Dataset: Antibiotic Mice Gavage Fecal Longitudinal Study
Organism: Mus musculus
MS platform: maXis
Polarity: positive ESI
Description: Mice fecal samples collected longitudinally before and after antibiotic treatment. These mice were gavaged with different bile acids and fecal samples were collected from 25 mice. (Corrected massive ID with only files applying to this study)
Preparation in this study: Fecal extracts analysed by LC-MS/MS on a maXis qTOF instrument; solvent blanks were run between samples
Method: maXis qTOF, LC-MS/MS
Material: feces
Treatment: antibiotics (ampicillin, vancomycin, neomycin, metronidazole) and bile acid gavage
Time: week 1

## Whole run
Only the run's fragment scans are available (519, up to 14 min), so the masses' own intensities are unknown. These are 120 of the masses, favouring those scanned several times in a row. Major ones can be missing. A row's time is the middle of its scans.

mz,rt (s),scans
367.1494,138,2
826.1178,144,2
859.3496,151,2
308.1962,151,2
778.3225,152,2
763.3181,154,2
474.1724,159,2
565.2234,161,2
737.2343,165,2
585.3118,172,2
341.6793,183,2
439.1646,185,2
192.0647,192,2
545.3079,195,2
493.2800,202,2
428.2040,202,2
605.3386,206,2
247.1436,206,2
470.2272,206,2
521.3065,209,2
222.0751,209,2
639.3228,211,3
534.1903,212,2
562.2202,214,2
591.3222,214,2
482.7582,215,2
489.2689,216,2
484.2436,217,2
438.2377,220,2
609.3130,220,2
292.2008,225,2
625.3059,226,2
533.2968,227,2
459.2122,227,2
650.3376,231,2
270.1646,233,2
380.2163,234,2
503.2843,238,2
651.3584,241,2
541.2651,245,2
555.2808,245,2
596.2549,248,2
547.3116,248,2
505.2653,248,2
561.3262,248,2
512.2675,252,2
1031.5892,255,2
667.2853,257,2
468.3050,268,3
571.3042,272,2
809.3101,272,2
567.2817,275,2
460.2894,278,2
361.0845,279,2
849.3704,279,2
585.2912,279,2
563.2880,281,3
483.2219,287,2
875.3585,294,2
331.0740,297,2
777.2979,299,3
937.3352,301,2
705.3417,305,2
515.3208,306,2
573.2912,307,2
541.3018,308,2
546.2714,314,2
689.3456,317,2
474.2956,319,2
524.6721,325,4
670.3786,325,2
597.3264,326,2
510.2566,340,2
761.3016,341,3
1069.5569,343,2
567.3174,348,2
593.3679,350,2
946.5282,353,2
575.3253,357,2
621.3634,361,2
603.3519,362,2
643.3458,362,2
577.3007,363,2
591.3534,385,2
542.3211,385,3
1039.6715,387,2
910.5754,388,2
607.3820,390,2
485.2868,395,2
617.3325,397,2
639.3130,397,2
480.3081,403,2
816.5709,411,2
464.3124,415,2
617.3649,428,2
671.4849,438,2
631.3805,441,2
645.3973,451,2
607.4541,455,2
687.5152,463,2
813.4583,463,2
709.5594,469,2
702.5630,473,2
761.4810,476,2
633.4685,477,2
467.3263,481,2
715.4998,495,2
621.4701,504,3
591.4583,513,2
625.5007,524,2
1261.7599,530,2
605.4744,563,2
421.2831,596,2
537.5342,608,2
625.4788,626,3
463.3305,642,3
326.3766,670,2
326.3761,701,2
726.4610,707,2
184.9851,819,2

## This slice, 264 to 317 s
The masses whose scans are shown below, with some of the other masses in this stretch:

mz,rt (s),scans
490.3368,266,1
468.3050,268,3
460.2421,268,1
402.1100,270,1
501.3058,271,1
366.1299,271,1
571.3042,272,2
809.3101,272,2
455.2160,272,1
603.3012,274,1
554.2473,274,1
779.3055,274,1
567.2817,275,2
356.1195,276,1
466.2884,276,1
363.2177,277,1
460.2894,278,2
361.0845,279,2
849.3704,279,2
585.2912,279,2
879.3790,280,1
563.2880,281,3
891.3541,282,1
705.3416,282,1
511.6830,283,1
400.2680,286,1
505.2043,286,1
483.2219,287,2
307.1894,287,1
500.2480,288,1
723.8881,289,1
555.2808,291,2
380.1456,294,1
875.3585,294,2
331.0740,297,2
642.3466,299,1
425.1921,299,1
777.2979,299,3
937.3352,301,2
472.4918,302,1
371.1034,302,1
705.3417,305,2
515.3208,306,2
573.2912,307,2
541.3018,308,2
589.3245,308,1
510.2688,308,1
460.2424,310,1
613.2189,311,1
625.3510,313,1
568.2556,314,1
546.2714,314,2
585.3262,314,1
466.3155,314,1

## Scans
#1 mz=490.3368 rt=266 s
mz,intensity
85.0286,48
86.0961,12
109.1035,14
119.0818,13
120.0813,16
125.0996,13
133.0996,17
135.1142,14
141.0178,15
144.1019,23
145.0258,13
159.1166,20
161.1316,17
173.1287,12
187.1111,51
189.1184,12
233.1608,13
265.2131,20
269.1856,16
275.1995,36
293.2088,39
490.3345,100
Small ions: 173.1287 C8H17N2O2+, 159.1166 C12H15+, 144.1019 C7H14NO2+, 120.0813 C8H10N+, 119.0818 C4H11N2O2+, 86.0961 C5H12N+, 85.0286 C4H5O2+. Commonly read as 120.0813 (phenylalanine immonium), 86.0961 (leucine or isoleucine immonium), though other structures fit.

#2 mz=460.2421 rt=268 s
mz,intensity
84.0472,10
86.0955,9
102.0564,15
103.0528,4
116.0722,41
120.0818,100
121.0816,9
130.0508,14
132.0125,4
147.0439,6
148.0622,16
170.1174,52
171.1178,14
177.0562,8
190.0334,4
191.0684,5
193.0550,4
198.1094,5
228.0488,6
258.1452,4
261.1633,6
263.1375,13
Composition C24H34N3O6+; not identified further. This scan alone may not settle the call.

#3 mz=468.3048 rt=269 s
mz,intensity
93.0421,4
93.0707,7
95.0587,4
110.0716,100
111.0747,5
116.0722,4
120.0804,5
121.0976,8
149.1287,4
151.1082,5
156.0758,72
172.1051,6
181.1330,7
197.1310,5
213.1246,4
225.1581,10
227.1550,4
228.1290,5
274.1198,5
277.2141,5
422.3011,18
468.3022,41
Tentative composition C24H42N3O6+. (p = 0.56). Likely class: Carboxylic acids and derivatives.
Peaks:
93.0707 C7H9+
110.0716 C5H8N3+
120.0804 C8H10N+
121.0976 C4H13N2O2+
151.1082 C5H15N2O3+
156.0758 C6H10N3O2+
181.1330 C10H17N2O+
422.3011 C23H40N3O4+ (CH2O2 lost)
468.3022 C24H42N3O6+ (precursor)
Chance of each structure for C24H41N3O6 [M+H]+:
CCCCCCCCC1OOC(CCCCCCCC(=O)NC(Cc2cnc[nH]2)C(=O)O)O1 (in silico), p=11%
something else, p=89%

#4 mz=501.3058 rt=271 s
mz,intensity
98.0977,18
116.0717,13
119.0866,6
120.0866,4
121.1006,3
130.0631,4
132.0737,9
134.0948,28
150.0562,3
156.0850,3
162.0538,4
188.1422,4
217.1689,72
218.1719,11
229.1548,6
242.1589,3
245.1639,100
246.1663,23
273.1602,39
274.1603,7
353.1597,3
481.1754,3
Likely formula C27H40N4O5 ([M+H]+, ion C27H41N4O5+). This scan alone may not settle the call. (p = 0.73).
Peaks:
217.1689 C14H21N2+
229.1548 C11H21N2O3+
245.1639 C15H21N2O+
273.1602 C16H21N2O2+

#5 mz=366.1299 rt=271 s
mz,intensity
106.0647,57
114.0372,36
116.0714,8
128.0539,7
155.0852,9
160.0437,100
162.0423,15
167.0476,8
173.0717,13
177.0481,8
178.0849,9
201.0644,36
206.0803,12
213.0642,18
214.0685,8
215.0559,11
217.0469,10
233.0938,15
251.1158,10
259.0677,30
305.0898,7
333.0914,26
Small ions: 155.0852 C12H11+, 106.0647 C7H8N+.

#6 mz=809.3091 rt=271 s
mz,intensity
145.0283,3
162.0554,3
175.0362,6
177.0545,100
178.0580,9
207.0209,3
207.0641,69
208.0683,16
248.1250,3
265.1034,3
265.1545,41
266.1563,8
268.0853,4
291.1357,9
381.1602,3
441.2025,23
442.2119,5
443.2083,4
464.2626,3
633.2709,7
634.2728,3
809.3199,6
Tentative composition C41H49N2O15+. (p = 0.85).
Peaks:
177.0545 C10H9O3+
265.1545 C14H21N2O3+
441.2025 C24H29N2O6+
633.2709 C36H41O10+ (C5H8N2O5 lost)
809.3199 C41H49N2O15+ (precursor)

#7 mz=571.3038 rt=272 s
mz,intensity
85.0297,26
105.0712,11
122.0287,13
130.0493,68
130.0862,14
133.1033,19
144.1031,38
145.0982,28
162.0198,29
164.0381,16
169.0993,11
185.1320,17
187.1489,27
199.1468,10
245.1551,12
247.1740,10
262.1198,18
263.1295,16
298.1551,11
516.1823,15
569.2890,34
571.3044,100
Small ions: 130.0862 C6H12NO2+, 130.0493 C5H8NO3+.

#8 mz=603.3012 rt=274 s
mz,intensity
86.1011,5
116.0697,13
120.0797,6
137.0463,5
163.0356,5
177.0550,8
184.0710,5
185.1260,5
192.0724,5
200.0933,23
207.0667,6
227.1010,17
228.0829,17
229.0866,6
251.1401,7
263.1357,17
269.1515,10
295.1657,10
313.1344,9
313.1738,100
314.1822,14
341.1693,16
Likely formula C30H42N4O9 ([M+H]+, ion C30H43N4O9+). This scan alone may not settle the call. (p = 0.87).
Peaks:
116.0697 C5H10NO2+
120.0797 C8H10N+
137.0463 C5H5N4O+
163.0356 C4H7N2O5+
177.0550 C10H9O3+
184.0710 C7H10N3O3+
207.0667 C12H7N4+
228.0829 C5H14N3O7+
263.1357 C9H19N4O5+
269.1515 C16H19N3O+•
295.1657 C15H23N2O4+
314.1822 C12H28NO8+
341.1693 C16H25N2O6+

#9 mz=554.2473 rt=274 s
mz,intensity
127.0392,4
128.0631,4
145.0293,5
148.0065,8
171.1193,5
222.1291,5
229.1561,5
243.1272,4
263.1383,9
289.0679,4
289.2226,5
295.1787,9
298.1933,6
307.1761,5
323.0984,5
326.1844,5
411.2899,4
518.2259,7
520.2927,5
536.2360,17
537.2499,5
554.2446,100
Losses from the precursor: 2 H2O to 518.2259. Small ions: 127.0392 C6H7O3+.

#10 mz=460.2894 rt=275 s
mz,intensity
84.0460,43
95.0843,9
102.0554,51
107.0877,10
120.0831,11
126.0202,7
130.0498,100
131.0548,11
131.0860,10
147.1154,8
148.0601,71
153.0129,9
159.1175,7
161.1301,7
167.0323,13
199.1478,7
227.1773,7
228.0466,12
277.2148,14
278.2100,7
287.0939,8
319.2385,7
Likely formula C23H41NO8 ([M+H]+, ion C23H42NO8+). (p = 0.82). Likely class: Carboxylic acids and derivatives.
Peaks:
102.0554 C4H8NO2+
130.0498 C5H8NO3+
131.0860 C10H11+
148.0601 C5H10NO4+
159.1175 C12H15+
199.1478 C15H19+
277.2148 C18H29O2+ (C5H13NO6 lost)
Chance of each structure for C23H41NO8 [M+H]+:
O=C(O)CCCCCCCC(O)CCCCCCCCC(=O)NC(CCC(=O)O)C(=O)O (in silico), p=7%
CCCCCCCCC1OOC(CCCCCCCC(=O)NC(CCC(=O)O)C(=O)O)O1 (in silico), p=4%
something else, p=89%

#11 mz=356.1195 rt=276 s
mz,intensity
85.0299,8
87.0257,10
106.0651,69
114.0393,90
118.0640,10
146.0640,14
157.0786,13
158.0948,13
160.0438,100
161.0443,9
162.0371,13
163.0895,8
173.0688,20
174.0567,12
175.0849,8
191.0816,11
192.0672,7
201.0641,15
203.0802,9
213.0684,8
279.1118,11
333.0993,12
Small ions: 106.0651 C7H8N+.

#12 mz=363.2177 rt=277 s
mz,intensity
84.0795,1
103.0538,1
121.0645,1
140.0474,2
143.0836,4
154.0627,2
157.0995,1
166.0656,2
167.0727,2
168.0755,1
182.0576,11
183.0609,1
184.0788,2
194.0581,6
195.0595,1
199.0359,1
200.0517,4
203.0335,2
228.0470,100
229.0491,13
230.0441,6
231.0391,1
Tentative composition C21H31O5+. This scan alone may not settle the call. Much of the strong signal is not assigned to this ion.

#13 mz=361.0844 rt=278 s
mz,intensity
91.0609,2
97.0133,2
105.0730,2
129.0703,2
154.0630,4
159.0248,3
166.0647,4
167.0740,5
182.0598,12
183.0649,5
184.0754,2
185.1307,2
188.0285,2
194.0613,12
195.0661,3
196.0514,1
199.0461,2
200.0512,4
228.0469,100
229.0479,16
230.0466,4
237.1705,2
Likely formula C17H16N2O5S ([M+H]+, ion C17H17N2O5S+). (p = 0.79).
Peaks:
166.0647 C12H8N+ (C5H9NO5S lost)
182.0598 C12H8NO+ (C5H9NO4S lost)
228.0469 C13H10NOS+ (C4H7NO4 lost)

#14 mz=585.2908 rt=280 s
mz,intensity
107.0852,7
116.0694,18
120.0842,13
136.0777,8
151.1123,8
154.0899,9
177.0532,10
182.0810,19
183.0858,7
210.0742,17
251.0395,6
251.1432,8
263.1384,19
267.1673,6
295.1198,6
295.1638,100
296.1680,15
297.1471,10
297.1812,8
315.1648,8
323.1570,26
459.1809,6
Likely formula C30H40N4O8 ([M+H]+, ion C30H41N4O8+). This scan alone may not settle the call. (p = 0.71).
Peaks:
107.0852 C8H11+
151.1123 C10H15O+
177.0532 C8H7N3O2+•
182.0810 C9H12NO3+
251.1432 C18H19O+
263.1384 C14H19N2O3+
295.1638 C15H23N2O4+
297.1812 C15H25N2O4+
315.1648 C13H23N4O5+
323.1570 C11H23N4O7+
459.1809 C28H27O6+

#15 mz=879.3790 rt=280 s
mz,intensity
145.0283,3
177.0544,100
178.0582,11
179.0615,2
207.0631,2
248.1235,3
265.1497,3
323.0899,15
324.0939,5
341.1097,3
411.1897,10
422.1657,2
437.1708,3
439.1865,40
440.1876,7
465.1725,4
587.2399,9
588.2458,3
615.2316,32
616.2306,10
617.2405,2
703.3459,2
Likely formula C48H54N4O12 ([M+H]+, ion C48H55N4O12+). (p = 0.74).
Peaks:
177.0544 C10H9O3+
411.1897 C23H27N2O5+
439.1865 C24H27N2O6+
587.2399 C33H35N2O8+

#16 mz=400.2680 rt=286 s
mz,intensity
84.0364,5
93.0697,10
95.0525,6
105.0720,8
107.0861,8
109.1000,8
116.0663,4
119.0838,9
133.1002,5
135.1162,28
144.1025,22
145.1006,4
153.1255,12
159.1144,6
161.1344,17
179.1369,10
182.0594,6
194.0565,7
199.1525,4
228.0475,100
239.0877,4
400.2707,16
Tentative composition C21H38NO6+. Much of the strong signal is not assigned to this ion.

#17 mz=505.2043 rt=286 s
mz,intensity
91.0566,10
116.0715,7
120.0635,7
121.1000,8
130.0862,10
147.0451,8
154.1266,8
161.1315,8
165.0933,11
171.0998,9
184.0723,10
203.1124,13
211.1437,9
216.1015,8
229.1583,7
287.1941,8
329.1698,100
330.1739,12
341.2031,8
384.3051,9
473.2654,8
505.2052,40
Tentative composition C24H34NaO10+. This scan alone may not settle the call.

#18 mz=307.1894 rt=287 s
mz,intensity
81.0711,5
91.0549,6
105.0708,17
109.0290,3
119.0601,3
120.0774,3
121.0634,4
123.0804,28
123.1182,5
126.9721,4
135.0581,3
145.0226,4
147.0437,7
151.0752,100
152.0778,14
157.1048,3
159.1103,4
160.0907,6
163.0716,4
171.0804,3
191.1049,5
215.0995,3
Likely formula C18H26O4 ([M+H]+, ion C18H27O4+). This scan alone may not settle the call. (p = 0.74).
Peaks:
91.0549 C7H7+
105.0708 C8H9+
123.0804 C8H11O+ (C10H16O3 lost)
147.0437 C9H7O2+ (C9H20O2 lost)
151.0752 C9H11O2+ (C9H16O2 lost)
Chance of each structure for C18H26O4 [M+H]+:
5'-Carboxy-gamma-chromanol, Cc1c(O)cc2c(c1C)OC(C)(CCCC(C)C(=O)O)CC2, p=29%
something else, p=71%

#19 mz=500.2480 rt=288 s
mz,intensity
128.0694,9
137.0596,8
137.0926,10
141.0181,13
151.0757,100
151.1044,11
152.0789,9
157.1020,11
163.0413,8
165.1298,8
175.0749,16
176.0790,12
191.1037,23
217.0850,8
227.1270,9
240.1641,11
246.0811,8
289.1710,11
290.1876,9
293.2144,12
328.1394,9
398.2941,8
Tentative composition C24H38NO10+. (p = 0.53).
Peaks:
137.0596 C8H9O2+
141.0181 C6H5O4+
151.0757 C9H11O2+
157.1020 C12H13+
175.0749 C11H11O2+
217.0850 C13H13O3+
227.1270 C12H19O4+
246.0811 C6H16NO9+
293.2144 C21H27N+•
328.1394 C15H22NO7+ (C9H16O3 lost)

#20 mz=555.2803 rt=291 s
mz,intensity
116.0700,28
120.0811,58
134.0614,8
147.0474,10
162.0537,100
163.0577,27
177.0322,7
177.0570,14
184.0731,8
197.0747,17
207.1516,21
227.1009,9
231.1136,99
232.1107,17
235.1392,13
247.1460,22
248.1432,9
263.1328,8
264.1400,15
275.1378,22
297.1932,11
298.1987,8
Tentative composition C29H39N4O7+. (p = 0.87).
Peaks:
116.0700 C5H10NO2+
120.0811 C8H10N+
162.0537 C7H6N4O+•
177.0570 C13H7N+•
231.1136 C13H15N2O2+
235.1392 C8H19N4O4+
248.1432 C18H18N+
275.1378 C15H19N2O3+

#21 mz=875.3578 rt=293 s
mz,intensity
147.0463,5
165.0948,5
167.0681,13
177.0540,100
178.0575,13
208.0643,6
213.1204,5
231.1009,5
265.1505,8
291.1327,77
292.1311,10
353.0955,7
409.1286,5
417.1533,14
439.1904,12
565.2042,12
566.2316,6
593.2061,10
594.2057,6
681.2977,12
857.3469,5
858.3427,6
Tentative composition C46H55N2O15+. (p = 0.53).
Peaks:
177.0540 C10H9O3+
231.1009 C14H15O3+
291.1327 C15H19N2O4+
417.1533 C22H25O8+
681.2977 C43H41N2O6+
857.3469 C46H53N2O14+ (H2O lost)

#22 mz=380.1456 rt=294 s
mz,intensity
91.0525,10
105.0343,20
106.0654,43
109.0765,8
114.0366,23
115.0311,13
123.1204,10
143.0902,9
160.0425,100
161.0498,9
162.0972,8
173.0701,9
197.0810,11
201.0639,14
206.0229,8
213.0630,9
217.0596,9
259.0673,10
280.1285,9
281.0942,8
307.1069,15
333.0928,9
Small ions: 109.0765 C6H9N2+, 106.0654 C7H8N+.

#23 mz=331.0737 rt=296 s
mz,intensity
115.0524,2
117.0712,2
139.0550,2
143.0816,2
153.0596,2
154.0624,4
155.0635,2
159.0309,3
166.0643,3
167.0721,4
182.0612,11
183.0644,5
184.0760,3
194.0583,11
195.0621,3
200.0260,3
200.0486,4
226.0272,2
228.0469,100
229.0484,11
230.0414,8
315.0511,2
Tentative composition C16H15N2O4S+. (p = 0.64).
Peaks:
228.0469 C13H10NOS+ (C3H5NO3 lost)

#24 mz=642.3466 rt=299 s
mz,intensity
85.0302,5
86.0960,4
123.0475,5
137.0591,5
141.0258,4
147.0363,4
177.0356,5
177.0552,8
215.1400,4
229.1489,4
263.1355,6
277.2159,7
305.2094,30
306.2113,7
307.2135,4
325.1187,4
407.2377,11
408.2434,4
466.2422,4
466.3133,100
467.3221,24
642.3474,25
Tentative composition C32H52NO12+. (p = 0.81).
Peaks:
137.0591 C8H9O2+
177.0552 C10H9O3+
277.2159 C18H29O2+
467.3221 C23H47O9+ (C9H5NO3 lost)
642.3474 C32H52NO12+ (precursor)

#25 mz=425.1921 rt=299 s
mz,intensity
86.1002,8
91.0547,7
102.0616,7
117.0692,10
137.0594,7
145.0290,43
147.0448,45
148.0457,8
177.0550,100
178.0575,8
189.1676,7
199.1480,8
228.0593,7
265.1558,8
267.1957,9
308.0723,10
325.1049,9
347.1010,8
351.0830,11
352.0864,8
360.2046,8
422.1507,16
Tentative composition C23H30NaO6+. (p = 0.55).
Peaks:
91.0547 C7H7+
117.0692 C9H9+
137.0594 C8H9O2+
145.0290 C9H5O2+
147.0448 C9H7O2+
177.0550 C10H9O3+
199.1480 C15H19+
265.1558 C17H22NaO+ (C6H8O5 lost)
267.1957 C16H27O3+ (C7H3NaO3 lost)
325.1049 C17H18NaO5+ (C6H12O lost)

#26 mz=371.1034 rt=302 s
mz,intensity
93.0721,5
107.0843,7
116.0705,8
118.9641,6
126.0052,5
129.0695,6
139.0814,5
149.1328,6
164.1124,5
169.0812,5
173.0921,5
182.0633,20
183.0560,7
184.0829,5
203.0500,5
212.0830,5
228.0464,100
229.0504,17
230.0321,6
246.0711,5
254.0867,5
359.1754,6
Small ions: 149.1328 C11H17+, 129.0695 C10H9+, 116.0705 C5H10NO2+.

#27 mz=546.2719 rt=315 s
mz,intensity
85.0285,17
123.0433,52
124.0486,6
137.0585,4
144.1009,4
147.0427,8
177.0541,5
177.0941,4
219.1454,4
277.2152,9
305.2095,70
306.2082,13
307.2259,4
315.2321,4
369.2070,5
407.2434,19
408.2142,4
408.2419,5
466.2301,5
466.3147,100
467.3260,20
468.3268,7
Likely formula C26H43NO9S ([M+H]+, ion C26H44NO9S+). (p = 0.92).
Peaks:
85.0285 C4H5O2+
123.0433 C7H7O2+
177.0541 C10H9O3+
277.2152 C18H29O2+
307.2259 C19H31O3+
315.2321 C21H31O2+
369.2070 C23H29O4+
407.2434 C23H35O6+ (C3H9NO3S lost)
408.2419 C19H38NO6S+ (C7H6O3 lost)
466.3147 C26H44NO6+ (SO3 lost)
Chance of each structure for C26H43NO9S [M+H]+:
C[N+](C)(C)CC(CC(=O)[O-])OC(=O)CCCCCCCCCCCCc1cc(O)cc(OS(=O)(=O)O)c1 (in silico), p=22%
something else, p=78%

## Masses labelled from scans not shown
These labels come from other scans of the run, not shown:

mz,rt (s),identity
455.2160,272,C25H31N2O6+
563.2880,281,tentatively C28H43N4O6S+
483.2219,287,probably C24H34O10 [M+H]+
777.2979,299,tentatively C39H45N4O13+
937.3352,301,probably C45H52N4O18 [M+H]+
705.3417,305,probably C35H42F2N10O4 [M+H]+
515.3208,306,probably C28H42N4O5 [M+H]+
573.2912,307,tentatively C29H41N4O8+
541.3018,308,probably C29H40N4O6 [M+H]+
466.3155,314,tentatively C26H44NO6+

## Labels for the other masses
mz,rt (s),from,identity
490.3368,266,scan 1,unknown
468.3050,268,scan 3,tentatively C24H42N3O6+
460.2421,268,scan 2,probably C24H34N3O6+
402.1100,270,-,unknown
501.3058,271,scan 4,probably C27H40N4O5 [M+H]+
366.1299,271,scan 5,unknown
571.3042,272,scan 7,unknown
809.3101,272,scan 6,tentatively C41H49N2O15+
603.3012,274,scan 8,probably C30H42N4O9 [M+H]+
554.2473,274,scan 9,unknown
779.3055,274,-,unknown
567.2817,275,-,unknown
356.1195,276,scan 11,unknown
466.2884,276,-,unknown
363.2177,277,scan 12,tentatively C21H31O5+ (the spectrum may be mixed)
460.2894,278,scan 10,probably C23H41NO8 [M+H]+
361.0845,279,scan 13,probably C17H16N2O5S [M+H]+
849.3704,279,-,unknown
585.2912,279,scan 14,probably C30H40N4O8 [M+H]+
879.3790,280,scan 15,probably C48H54N4O12 [M+H]+
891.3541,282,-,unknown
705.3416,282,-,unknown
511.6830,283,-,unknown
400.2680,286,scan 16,tentatively C21H38NO6+ (the spectrum may be mixed)
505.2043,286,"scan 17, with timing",probably [M+Na]+ of the molecule that gives 483.2219 (C24H34O10)
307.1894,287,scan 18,probably C18H26O4 [M+H]+
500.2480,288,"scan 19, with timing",probably [M+NH4]+ of the molecule that gives 483.2219 (C24H34O10)
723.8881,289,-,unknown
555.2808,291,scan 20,tentatively C29H39N4O7+
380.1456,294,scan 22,unknown
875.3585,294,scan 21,tentatively C46H55N2O15+
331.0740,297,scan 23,tentatively C16H15N2O4S+
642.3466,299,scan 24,tentatively C32H52NO12+
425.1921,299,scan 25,tentatively C23H30NaO6+
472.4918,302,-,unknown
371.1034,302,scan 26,unknown
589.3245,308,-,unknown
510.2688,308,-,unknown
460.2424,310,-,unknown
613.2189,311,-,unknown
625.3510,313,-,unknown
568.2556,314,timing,probably [M+Na]+ of the molecule that gives 546.2714 (C26H43NO9S)
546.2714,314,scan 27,probably C26H43NO9S [M+H]+
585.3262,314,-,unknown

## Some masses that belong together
- At 287 s, 3 masses probably come from one molecule, C24H34O10: 483.2219 [M+H]+, 505.2043 [M+Na]+ and 500.2480 [M+NH4]+.
- At 314 s, 2 masses probably come from one molecule, C26H43NO9S: 546.2714 [M+H]+ and 568.2556 [M+Na]+.